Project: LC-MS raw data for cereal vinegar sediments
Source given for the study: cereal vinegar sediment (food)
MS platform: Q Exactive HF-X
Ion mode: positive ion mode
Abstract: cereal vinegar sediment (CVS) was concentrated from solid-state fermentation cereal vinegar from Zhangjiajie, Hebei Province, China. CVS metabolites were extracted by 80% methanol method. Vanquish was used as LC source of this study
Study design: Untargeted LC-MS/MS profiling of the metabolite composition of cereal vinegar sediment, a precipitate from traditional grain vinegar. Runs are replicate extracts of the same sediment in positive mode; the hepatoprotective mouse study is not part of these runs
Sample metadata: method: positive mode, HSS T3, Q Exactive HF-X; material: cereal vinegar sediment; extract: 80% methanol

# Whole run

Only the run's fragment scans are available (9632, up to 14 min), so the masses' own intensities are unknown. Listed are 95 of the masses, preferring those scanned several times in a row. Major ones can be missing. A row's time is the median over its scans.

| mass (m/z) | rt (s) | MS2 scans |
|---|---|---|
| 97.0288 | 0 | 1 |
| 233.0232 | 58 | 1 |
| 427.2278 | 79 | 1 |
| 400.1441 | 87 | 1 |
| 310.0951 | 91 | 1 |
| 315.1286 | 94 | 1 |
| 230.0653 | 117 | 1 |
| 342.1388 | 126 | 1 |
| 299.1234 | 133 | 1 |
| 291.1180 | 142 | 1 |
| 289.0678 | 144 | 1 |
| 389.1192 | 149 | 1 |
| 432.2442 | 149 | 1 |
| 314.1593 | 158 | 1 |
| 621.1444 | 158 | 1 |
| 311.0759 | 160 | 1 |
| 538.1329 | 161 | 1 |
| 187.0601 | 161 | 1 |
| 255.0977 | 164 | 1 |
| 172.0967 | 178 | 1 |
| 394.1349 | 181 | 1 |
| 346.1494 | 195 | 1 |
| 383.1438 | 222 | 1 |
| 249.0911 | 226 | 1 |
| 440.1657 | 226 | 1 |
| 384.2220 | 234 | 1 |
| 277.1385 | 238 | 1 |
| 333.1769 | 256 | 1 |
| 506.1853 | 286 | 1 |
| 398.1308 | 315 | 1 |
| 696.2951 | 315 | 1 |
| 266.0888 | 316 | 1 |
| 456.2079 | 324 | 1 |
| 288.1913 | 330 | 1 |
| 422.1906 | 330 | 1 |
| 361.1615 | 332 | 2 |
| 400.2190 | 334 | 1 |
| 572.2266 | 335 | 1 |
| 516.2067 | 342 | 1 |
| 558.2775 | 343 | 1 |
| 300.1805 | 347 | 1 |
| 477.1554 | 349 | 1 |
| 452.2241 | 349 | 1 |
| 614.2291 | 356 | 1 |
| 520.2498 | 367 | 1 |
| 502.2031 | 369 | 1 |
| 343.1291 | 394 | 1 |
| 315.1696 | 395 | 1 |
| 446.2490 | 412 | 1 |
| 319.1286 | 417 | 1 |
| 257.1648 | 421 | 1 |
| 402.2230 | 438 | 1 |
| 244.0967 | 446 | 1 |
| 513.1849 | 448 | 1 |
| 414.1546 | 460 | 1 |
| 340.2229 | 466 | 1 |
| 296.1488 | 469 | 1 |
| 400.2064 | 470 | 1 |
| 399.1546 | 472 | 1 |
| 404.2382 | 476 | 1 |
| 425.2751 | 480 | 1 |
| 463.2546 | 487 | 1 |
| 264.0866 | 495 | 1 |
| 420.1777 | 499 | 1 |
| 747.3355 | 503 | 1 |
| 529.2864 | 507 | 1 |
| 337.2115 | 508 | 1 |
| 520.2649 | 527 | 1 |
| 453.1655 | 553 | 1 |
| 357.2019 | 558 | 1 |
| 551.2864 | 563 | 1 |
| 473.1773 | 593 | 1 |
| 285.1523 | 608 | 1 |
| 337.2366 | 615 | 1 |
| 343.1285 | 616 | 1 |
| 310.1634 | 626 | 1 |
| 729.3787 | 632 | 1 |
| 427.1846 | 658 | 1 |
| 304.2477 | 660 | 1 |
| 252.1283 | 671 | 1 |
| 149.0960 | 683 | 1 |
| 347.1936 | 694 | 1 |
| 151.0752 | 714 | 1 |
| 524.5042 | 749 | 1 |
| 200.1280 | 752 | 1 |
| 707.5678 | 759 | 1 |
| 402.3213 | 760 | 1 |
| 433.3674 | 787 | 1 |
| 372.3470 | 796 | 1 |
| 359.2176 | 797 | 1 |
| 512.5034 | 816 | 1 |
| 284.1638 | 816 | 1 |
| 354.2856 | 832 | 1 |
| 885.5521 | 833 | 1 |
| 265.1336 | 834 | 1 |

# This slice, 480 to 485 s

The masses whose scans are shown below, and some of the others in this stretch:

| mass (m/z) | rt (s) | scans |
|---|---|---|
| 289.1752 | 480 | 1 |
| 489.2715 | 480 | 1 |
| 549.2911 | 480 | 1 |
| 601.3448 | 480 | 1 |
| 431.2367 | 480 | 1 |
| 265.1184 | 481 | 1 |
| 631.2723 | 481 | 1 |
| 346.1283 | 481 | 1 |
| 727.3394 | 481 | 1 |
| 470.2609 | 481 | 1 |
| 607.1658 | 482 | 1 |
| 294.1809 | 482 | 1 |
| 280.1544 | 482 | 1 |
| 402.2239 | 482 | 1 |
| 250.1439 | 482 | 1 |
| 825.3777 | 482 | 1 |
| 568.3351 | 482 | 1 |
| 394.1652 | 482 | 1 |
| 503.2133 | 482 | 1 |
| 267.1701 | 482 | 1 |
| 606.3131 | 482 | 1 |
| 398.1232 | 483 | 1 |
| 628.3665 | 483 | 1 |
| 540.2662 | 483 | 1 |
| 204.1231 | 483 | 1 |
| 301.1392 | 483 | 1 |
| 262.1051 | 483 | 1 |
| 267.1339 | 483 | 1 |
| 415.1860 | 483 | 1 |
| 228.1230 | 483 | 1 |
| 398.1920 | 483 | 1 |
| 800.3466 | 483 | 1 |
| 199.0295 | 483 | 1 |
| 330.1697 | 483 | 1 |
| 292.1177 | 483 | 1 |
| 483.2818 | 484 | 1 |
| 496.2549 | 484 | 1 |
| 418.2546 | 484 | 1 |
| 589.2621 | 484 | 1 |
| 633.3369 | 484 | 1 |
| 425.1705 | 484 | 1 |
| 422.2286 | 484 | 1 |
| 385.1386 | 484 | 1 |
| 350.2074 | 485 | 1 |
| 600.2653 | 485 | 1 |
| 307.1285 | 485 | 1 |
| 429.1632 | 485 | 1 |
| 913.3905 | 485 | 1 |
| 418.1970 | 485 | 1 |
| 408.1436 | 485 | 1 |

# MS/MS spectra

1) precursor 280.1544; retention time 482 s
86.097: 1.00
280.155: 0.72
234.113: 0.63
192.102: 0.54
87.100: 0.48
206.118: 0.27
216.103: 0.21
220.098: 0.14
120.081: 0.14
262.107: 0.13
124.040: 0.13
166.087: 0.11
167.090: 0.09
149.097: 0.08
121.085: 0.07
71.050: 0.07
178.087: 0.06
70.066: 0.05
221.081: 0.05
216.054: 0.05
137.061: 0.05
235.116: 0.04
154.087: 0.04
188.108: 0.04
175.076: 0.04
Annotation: Ion formula C15H22NO4+; adduct and structure open.
Assigned peaks: 70.066: C4H8N+ | 71.050: C4H7O+ | 86.097: C5H12N+ | 120.081: C8H10N+ | 124.040: C6H6NO2+ | 137.061: C8H9O2+ | 149.097: C10H13O+ | 166.087: C9H12NO2+ | 178.087: C10H12NO2+ | 192.102: C11H14NO2+ | 206.118: C12H16NO2+ | 216.103: C13H14NO2+ | 220.098: C12H14NO3+ | 221.081: C12H13O4+ | 234.113: C13H16NO3+ | 280.155: C15H22NO4+ precursor

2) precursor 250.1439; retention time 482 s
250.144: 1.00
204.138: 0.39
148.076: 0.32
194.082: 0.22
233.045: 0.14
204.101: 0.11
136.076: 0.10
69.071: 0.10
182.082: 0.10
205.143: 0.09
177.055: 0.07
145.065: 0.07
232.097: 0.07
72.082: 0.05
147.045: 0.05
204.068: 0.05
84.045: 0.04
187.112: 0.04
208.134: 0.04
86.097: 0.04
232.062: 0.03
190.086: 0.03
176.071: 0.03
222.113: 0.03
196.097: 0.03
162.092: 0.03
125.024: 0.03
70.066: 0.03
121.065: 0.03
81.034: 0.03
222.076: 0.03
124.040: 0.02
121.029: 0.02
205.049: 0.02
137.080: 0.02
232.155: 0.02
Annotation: Ion formula C14H20NO3+; adduct and structure open.
Assigned peaks: 69.071: C5H9+ | 70.066: C4H8N+ | 72.082: C4H10N+ | 81.034: C5H5O+ | 84.045: C4H6NO+ | 86.097: C5H12N+ | 121.029: C7H5O2+ | 121.065: C8H9O+ | 124.040: C6H6NO2+ | 125.024: C6H5O3+ | 136.076: C8H10NO+ | 145.065: C10H9O+ | 147.045: C9H7O2+ | 148.076: C9H10NO+ | 162.092: C10H12NO+ | 176.071: C10H10NO2+ | 177.055: C10H9O3+ | 182.082: C9H12NO3+ | 187.112: C13H15O+ | 190.086: C11H12NO2+ | 194.082: C10H12NO3+ | 204.138: C13H18NO+ | 208.134: C12H18NO2+ | 222.113: C12H16NO3+ | 250.144: C14H20NO3+ precursor

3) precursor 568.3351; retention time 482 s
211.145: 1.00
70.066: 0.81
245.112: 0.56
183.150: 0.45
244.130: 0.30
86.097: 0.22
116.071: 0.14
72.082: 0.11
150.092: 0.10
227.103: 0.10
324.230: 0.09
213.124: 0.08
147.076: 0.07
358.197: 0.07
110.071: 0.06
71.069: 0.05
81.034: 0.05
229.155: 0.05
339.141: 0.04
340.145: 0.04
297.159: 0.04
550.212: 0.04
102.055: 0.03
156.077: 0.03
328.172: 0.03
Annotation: Likely formula C27H45N5O8 ([M+H]+, ion C27H46N5O8+).
Assigned peaks: 70.066: C4H8N+ | 72.082: C4H10N+ | 81.034: C5H5O+ | 86.097: C5H12N+ | 110.071: C5H8N3+ | 116.071: C5H10NO2+ | 147.076: C5H11N2O3+ | 150.092: C9H12NO+ | 183.150: C10H19N2O+ | 211.145: C11H19N2O2+ | 213.124: C10H17N2O3+ | 244.130: C10H18N3O4+ | 245.112: C8H15N5O4+• | 324.230: C17H30N3O3+

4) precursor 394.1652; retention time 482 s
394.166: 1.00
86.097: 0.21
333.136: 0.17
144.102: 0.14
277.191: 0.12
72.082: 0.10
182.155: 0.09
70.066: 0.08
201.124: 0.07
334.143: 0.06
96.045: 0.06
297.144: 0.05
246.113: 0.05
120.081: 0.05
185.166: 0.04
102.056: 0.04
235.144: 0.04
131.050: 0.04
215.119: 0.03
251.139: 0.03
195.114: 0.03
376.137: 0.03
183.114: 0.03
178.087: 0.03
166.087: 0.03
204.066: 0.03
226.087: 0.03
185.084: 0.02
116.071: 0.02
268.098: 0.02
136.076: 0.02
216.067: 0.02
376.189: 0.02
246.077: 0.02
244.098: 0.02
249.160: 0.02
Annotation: By mass alone: 144.102 C7H14NO2+, 136.076 C8H10NO+, 120.081 C8H10N+, 116.071 C5H10NO2+, 102.056 C4H8NO2+, 96.045 C5H6NO+, 86.097 C5H12N+, 70.066 C4H8N+. Often a marker: 120.081 (phenylalanine immonium), 86.097 (leucine or isoleucine immonium), 70.066 (proline immonium); isomers are possible.

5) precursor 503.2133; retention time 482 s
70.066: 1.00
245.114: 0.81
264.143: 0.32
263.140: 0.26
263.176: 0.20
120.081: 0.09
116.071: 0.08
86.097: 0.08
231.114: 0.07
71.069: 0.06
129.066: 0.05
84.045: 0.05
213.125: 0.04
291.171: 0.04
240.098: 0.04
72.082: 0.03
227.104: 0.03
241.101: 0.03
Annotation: Likely formula C24H30N4O8 ([M+H]+, ion C24H31N4O8+).
Assigned peaks: 70.066: C4H8N+ | 84.045: C4H6NO+ | 86.097: C5H12N+ | 116.071: C5H10NO2+ | 120.081: C8H10N+ | 129.066: C5H9N2O2+ | 213.125: C10H17N2O3+ | 231.114: C13H15N2O2+ | 240.098: C10H14N3O4+ | 245.114: C10H17N2O5+ | 263.140: C14H19N2O3+ | 263.176: C15H23N2O2+ | 291.171: C16H23N2O3+

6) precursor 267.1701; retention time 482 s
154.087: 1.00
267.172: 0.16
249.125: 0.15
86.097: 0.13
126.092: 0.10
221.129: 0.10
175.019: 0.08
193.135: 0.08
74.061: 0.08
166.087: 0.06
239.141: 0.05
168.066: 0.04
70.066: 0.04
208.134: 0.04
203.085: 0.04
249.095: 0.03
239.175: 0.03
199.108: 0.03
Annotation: Ion formula C14H23N2O3+; adduct and structure open.
Assigned peaks: 70.066: C4H8N+ | 74.061: C3H8NO+ | 86.097: C5H12N+ | 126.092: C7H12NO+ | 154.087: C8H12NO2+ | 166.087: C9H12NO2+ | 168.066: C8H10NO3+ | 193.135: C11H17N2O+ | 208.134: C12H18NO2+ | 221.129: C12H17N2O2+ | 239.141: C12H19N2O3+ | 267.172: C14H23N2O3+ precursor

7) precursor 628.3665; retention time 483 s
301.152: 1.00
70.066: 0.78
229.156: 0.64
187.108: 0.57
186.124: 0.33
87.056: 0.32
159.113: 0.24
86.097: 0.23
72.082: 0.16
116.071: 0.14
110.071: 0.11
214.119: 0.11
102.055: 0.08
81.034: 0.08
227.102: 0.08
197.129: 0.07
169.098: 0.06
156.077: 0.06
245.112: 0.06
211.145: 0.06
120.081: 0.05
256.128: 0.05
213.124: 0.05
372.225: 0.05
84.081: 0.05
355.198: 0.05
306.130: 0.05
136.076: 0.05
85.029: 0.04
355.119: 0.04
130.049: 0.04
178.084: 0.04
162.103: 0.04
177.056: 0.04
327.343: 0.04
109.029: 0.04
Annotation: By mass alone: 169.098 C8H13N2O2+, 159.113 C7H15N2O2+, 156.077 C6H10N3O2+, 120.081 C8H10N+, 116.071 C5H10NO2+, 110.071 C5H8N3+, 102.055 C4H8NO2+, 87.056 C3H7N2O+, 86.097 C5H12N+, 84.081 C5H10N+, 81.034 C5H5O+, 70.066 C4H8N+. Often a marker: 86.097 (leucine or isoleucine immonium), 70.066 (proline immonium); isomers are possible.

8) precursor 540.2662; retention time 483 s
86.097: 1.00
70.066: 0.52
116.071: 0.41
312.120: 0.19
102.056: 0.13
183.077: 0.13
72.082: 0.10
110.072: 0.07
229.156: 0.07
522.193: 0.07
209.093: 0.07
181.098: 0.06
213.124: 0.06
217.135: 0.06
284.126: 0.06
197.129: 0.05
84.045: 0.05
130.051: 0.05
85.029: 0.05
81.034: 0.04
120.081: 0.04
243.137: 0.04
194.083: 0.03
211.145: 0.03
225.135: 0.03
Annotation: By mass alone: 130.051 C5H8NO3+, 116.071 C5H10NO2+, 110.072 C5H8N3+, 102.056 C4H8NO2+, 86.097 C5H12N+, 84.045 C4H6NO+. Often a marker: 86.097 (leucine or isoleucine immonium); isomers are possible.

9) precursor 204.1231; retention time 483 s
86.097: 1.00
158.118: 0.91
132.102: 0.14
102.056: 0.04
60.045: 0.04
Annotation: Ion formula C9H18NO4+; adduct and structure open. Class: Carboxylic acids and derivatives.
Assigned peaks: 86.097: C5H12N+ | 102.056: C4H8NO2+ | 132.102: C6H14NO2+ | 158.118: C8H16NO2+

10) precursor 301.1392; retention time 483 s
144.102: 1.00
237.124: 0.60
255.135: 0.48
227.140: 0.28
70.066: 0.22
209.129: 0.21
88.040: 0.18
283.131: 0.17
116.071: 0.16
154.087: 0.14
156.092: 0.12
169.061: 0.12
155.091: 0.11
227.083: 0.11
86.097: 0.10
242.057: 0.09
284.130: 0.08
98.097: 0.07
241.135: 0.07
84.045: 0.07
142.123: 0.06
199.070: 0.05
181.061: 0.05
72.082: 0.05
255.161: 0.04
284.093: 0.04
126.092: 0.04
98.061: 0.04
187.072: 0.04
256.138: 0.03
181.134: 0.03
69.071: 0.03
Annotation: Likely formula C13H20N2O6 ([M+H]+, ion C13H21N2O6+). Class: Carboxylic acids and derivatives.
Assigned peaks: 70.066: C4H8N+ | 72.082: C4H10N+ | 84.045: C4H6NO+ | 86.097: C5H12N+ | 88.040: C3H6NO2+ | 98.097: C6H12N+ | 116.071: C5H10NO2+ | 142.123: C8H16NO+ | 144.102: C7H14NO2+ | 154.087: C8H12NO2+ | 169.061: C7H9N2O3+ | 181.061: C8H9N2O3+ | 209.129: C11H17N2O2+ | 227.140: C11H19N2O3+ | 237.124: C12H17N2O3+ | 255.135: C12H19N2O4+ | 283.131: C13H19N2O5+

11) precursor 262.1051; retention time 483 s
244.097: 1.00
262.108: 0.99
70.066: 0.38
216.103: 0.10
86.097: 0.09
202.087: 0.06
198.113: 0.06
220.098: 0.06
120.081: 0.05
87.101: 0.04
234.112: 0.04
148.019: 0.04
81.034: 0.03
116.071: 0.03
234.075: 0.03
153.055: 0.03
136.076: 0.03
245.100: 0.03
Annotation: By mass alone: 120.081 C8H10N+, 86.097 C5H12N+, 70.066 C4H8N+. Often a marker: 70.066 (proline immonium); isomers are possible.

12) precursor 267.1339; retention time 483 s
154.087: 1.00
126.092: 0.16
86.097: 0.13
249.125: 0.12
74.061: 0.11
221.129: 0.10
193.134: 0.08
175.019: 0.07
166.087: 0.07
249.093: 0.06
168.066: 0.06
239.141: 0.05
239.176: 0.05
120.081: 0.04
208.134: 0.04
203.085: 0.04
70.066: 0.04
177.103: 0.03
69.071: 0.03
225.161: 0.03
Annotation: Ion formula C13H19N2O4+; adduct and structure open. Class: Carboxylic acids and derivatives.
Assigned peaks: 74.061: C3H8NO+ | 86.097: C5H12N+ | 120.081: C8H10N+ | 126.092: C7H12NO+ | 154.087: C8H12NO2+ | 166.087: C9H12NO2+ | 168.066: C8H10NO3+ | 193.134: C11H17N2O+ | 208.134: C12H18NO2+ | 221.129: C12H17N2O2+ | 239.141: C12H19N2O3+ | 249.125: C13H17N2O3+

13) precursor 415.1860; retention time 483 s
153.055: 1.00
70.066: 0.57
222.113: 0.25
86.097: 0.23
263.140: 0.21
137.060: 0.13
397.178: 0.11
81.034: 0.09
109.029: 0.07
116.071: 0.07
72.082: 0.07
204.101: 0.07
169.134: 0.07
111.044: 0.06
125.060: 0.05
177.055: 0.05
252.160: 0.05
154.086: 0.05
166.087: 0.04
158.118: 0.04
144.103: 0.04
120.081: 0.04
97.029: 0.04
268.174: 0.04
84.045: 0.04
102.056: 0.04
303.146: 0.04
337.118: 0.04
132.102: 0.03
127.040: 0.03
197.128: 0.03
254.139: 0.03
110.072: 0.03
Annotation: Tentative composition C22H27N2O6+.
Assigned peaks: 70.066: C4H8N+ | 72.082: C4H10N+ | 81.034: C5H5O+ | 86.097: C5H12N+ | 109.029: C6H5O2+ | 111.044: C6H7O2+ | 116.071: C5H10NO2+ | 120.081: C8H10N+ | 125.060: C7H9O2+ | 137.060: C8H9O2+ | 144.103: C7H14NO2+ | 153.055: C8H9O3+ | 154.086: C8H12NO2+ | 158.118: C8H16NO2+ | 166.087: C9H12NO2+ | 169.134: C9H17N2O+ | 177.055: C10H9O3+ | 222.113: C12H16NO3+ | 252.160: C14H22NO3+ | 263.140: C14H19N2O3+ | 397.178: C22H25N2O5+

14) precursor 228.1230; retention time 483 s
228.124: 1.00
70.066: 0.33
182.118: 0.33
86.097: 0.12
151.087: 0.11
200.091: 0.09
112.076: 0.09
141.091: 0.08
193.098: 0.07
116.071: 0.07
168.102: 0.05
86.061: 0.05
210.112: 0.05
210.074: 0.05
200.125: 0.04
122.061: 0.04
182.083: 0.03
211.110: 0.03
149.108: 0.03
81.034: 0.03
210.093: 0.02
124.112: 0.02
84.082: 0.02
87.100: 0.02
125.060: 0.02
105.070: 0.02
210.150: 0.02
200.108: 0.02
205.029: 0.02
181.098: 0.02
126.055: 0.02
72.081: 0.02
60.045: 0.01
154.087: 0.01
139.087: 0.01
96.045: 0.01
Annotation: Likely formula C11H17NO4 ([M+H]+, ion C11H18NO4+). Class: Carboxylic acids and derivatives.
Assigned peaks: 60.045: C2H6NO+ | 70.066: C4H8N+ | 72.081: C4H10N+ | 81.034: C5H5O+ | 84.082: C5H10N+ | 86.061: C4H8NO+ | 86.097: C5H12N+ | 96.045: C5H6NO+ | 105.070: C8H9+ | 112.076: C6H10NO+ | 116.071: C5H10NO2+ | 122.061: C7H8NO+ | 124.112: C8H14N+ | 125.060: C7H9O2+ | 126.055: C6H8NO2+ | 141.091: C8H13O2+ | 154.087: C8H12NO2+ | 168.102: C9H14NO2+ | 182.083: C9H12NO3+ | 182.118: C10H16NO2+ | 228.124: C11H18NO4+ precursor

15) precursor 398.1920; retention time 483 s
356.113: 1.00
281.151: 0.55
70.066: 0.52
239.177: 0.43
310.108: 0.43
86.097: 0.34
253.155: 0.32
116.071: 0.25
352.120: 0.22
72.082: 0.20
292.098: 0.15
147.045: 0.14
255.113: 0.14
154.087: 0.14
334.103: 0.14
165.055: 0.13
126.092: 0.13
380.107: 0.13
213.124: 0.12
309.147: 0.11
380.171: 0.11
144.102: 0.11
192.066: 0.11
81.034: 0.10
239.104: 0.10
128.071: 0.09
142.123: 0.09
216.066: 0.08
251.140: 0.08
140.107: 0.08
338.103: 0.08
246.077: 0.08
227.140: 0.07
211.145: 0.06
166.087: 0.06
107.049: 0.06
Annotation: Likely formula C18H27N3O7 ([M+H]+, ion C18H28N3O7+). A better scan would help confirm this.
Assigned peaks: 70.066: C4H8N+ | 72.082: C4H10N+ | 81.034: C5H5O+ | 86.097: C5H12N+ | 107.049: C7H7O+ | 116.071: C5H10NO2+ | 126.092: C7H12NO+ | 128.071: C6H10NO2+ | 140.107: C8H14NO+ | 142.123: C8H16NO+ | 144.102: C7H14NO2+ | 147.045: C9H7O2+ | 154.087: C8H12NO2+ | 165.055: C9H9O3+ | 166.087: C9H12NO2+ | 192.066: C10H10NO3+ | 211.145: C11H19N2O2+ | 213.124: C10H17N2O3+ | 216.066: C12H10NO3+ | 227.140: C11H19N2O3+ | 239.104: C11H15N2O4+ | 239.177: C13H23N2O2+ | 251.140: C13H19N2O3+ | 253.155: C13H21N2O3+ | 281.151: C14H21N2O4+

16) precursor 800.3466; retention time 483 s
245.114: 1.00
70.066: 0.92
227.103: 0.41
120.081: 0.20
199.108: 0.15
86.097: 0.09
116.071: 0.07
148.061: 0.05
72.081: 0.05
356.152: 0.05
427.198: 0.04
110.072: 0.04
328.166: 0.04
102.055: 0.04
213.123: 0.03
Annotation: By mass alone: 120.081 C8H10N+, 116.071 C5H10NO2+, 86.097 C5H12N+, 72.081 C4H10N+, 70.066 C4H8N+. Often a marker: 120.081 (phenylalanine immonium), 70.066 (proline immonium); isomers are possible.

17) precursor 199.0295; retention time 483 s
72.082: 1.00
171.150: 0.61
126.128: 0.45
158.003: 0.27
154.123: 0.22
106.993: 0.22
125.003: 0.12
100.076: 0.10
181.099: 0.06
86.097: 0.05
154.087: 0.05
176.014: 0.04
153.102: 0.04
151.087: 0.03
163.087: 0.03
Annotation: No confident match or formula.

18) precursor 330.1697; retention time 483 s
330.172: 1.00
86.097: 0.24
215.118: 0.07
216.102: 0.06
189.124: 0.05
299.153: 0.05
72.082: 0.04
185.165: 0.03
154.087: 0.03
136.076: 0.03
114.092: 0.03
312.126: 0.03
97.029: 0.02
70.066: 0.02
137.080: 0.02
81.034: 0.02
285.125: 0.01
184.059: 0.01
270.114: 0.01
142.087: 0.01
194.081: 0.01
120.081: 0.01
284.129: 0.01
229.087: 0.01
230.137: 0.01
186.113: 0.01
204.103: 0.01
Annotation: Formula candidates: C19H24NO4+, score 0.75. Under C19H24NO4+: fragment formulas: 270.114 C16H16NO3+, 216.102 C13H14NO2+, 194.081 C10H12NO3+, 154.087 C8H12NO2+, 142.087 C7H12NO2+, 136.076 C8H10NO+, 120.081 C8H10N+, 114.092 C6H12NO+, 97.029 C5H5O2+, 86.097 C5H12N+, 81.034 C5H5O+, 72.082 C4H10N+, 70.066 C4H8N+.

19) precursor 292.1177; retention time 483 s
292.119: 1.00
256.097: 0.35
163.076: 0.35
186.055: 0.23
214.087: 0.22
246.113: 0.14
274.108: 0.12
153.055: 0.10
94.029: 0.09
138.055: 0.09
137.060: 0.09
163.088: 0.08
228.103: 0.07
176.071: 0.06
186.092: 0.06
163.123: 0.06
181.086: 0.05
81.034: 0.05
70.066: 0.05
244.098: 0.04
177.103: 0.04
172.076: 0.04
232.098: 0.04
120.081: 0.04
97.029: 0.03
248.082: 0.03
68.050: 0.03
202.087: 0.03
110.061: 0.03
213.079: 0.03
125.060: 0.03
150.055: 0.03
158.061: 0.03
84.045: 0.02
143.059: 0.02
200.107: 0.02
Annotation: Ion formula C15H18NO5+; adduct and structure open.
Assigned peaks: 68.050: C4H6N+ | 70.066: C4H8N+ | 81.034: C5H5O+ | 84.045: C4H6NO+ | 94.029: C5H4NO+ | 97.029: C5H5O2+ | 110.061: C6H8NO+ | 120.081: C8H10N+ | 125.060: C7H9O2+ | 137.060: C8H9O2+ | 138.055: C7H8NO2+ | 150.055: C8H8NO2+ | 153.055: C8H9O3+ | 158.061: C10H8NO+ | 163.076: C10H11O2+ | 172.076: C11H10NO+ | 176.071: C10H10NO2+ | 181.086: C10H13O3+ | 186.055: C11H8NO2+ | 186.092: C12H12NO+ | 202.087: C12H12NO2+ | 214.087: C13H12NO2+ | 228.103: C14H14NO2+ | 232.098: C13H14NO3+ | 244.098: C14H14NO3+ | 246.113: C14H16NO3+ | 256.097: C15H14NO3+ | 274.108: C15H16NO4+ | 292.119: C15H18NO5+ precursor

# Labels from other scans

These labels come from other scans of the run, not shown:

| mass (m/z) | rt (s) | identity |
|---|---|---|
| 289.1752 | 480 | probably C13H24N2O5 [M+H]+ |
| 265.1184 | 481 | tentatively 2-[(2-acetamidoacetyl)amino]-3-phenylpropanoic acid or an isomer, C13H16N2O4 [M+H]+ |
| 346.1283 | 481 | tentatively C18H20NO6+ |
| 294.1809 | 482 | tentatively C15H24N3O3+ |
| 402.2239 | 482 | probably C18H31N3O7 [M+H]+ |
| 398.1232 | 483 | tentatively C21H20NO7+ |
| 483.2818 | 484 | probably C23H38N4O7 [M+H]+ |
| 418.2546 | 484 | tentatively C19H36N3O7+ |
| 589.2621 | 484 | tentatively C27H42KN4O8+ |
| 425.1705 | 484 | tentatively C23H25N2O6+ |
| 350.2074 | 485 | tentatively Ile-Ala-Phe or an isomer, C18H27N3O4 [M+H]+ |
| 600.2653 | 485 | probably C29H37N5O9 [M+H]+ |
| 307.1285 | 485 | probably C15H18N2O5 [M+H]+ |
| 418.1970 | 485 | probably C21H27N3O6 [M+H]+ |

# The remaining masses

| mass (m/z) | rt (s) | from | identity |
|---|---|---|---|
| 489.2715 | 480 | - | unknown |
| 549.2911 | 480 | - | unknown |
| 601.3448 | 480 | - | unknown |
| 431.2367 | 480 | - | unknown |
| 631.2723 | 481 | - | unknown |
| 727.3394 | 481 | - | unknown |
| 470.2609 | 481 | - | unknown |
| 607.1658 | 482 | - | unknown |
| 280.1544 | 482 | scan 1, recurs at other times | C15H22NO4+ (perhaps background, or a peak's tail) |
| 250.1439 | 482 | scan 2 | C14H20NO3+ |
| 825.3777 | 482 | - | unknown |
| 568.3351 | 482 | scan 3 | probably C27H45N5O8 [M+H]+ |
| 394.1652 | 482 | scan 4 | unknown |
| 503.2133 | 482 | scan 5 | probably C24H30N4O8 [M+H]+ |
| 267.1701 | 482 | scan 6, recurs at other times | C14H23N2O3+ (perhaps background, or a peak's tail) |
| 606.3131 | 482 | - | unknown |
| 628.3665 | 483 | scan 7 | unknown |
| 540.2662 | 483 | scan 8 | unknown |
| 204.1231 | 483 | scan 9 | C9H18NO4+ |
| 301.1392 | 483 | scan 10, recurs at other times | probably C13H20N2O6 [M+H]+ (perhaps background, or a peak's tail) |
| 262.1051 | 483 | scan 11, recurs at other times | unknown (perhaps background, or a peak's tail) |
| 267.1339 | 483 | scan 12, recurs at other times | C13H19N2O4+ (perhaps background, or a peak's tail) |
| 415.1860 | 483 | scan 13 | tentatively C22H27N2O6+ |
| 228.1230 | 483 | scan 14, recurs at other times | probably C11H17NO4 [M+H]+ (perhaps background, or a peak's tail) |
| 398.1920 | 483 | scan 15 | probably C18H27N3O7 [M+H]+ |
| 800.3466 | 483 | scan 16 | unknown |
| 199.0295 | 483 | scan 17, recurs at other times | unknown (perhaps background, or a peak's tail) |
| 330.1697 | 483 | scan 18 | unknown |
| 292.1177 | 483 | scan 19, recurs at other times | C15H18NO5+ (perhaps background, or a peak's tail) |
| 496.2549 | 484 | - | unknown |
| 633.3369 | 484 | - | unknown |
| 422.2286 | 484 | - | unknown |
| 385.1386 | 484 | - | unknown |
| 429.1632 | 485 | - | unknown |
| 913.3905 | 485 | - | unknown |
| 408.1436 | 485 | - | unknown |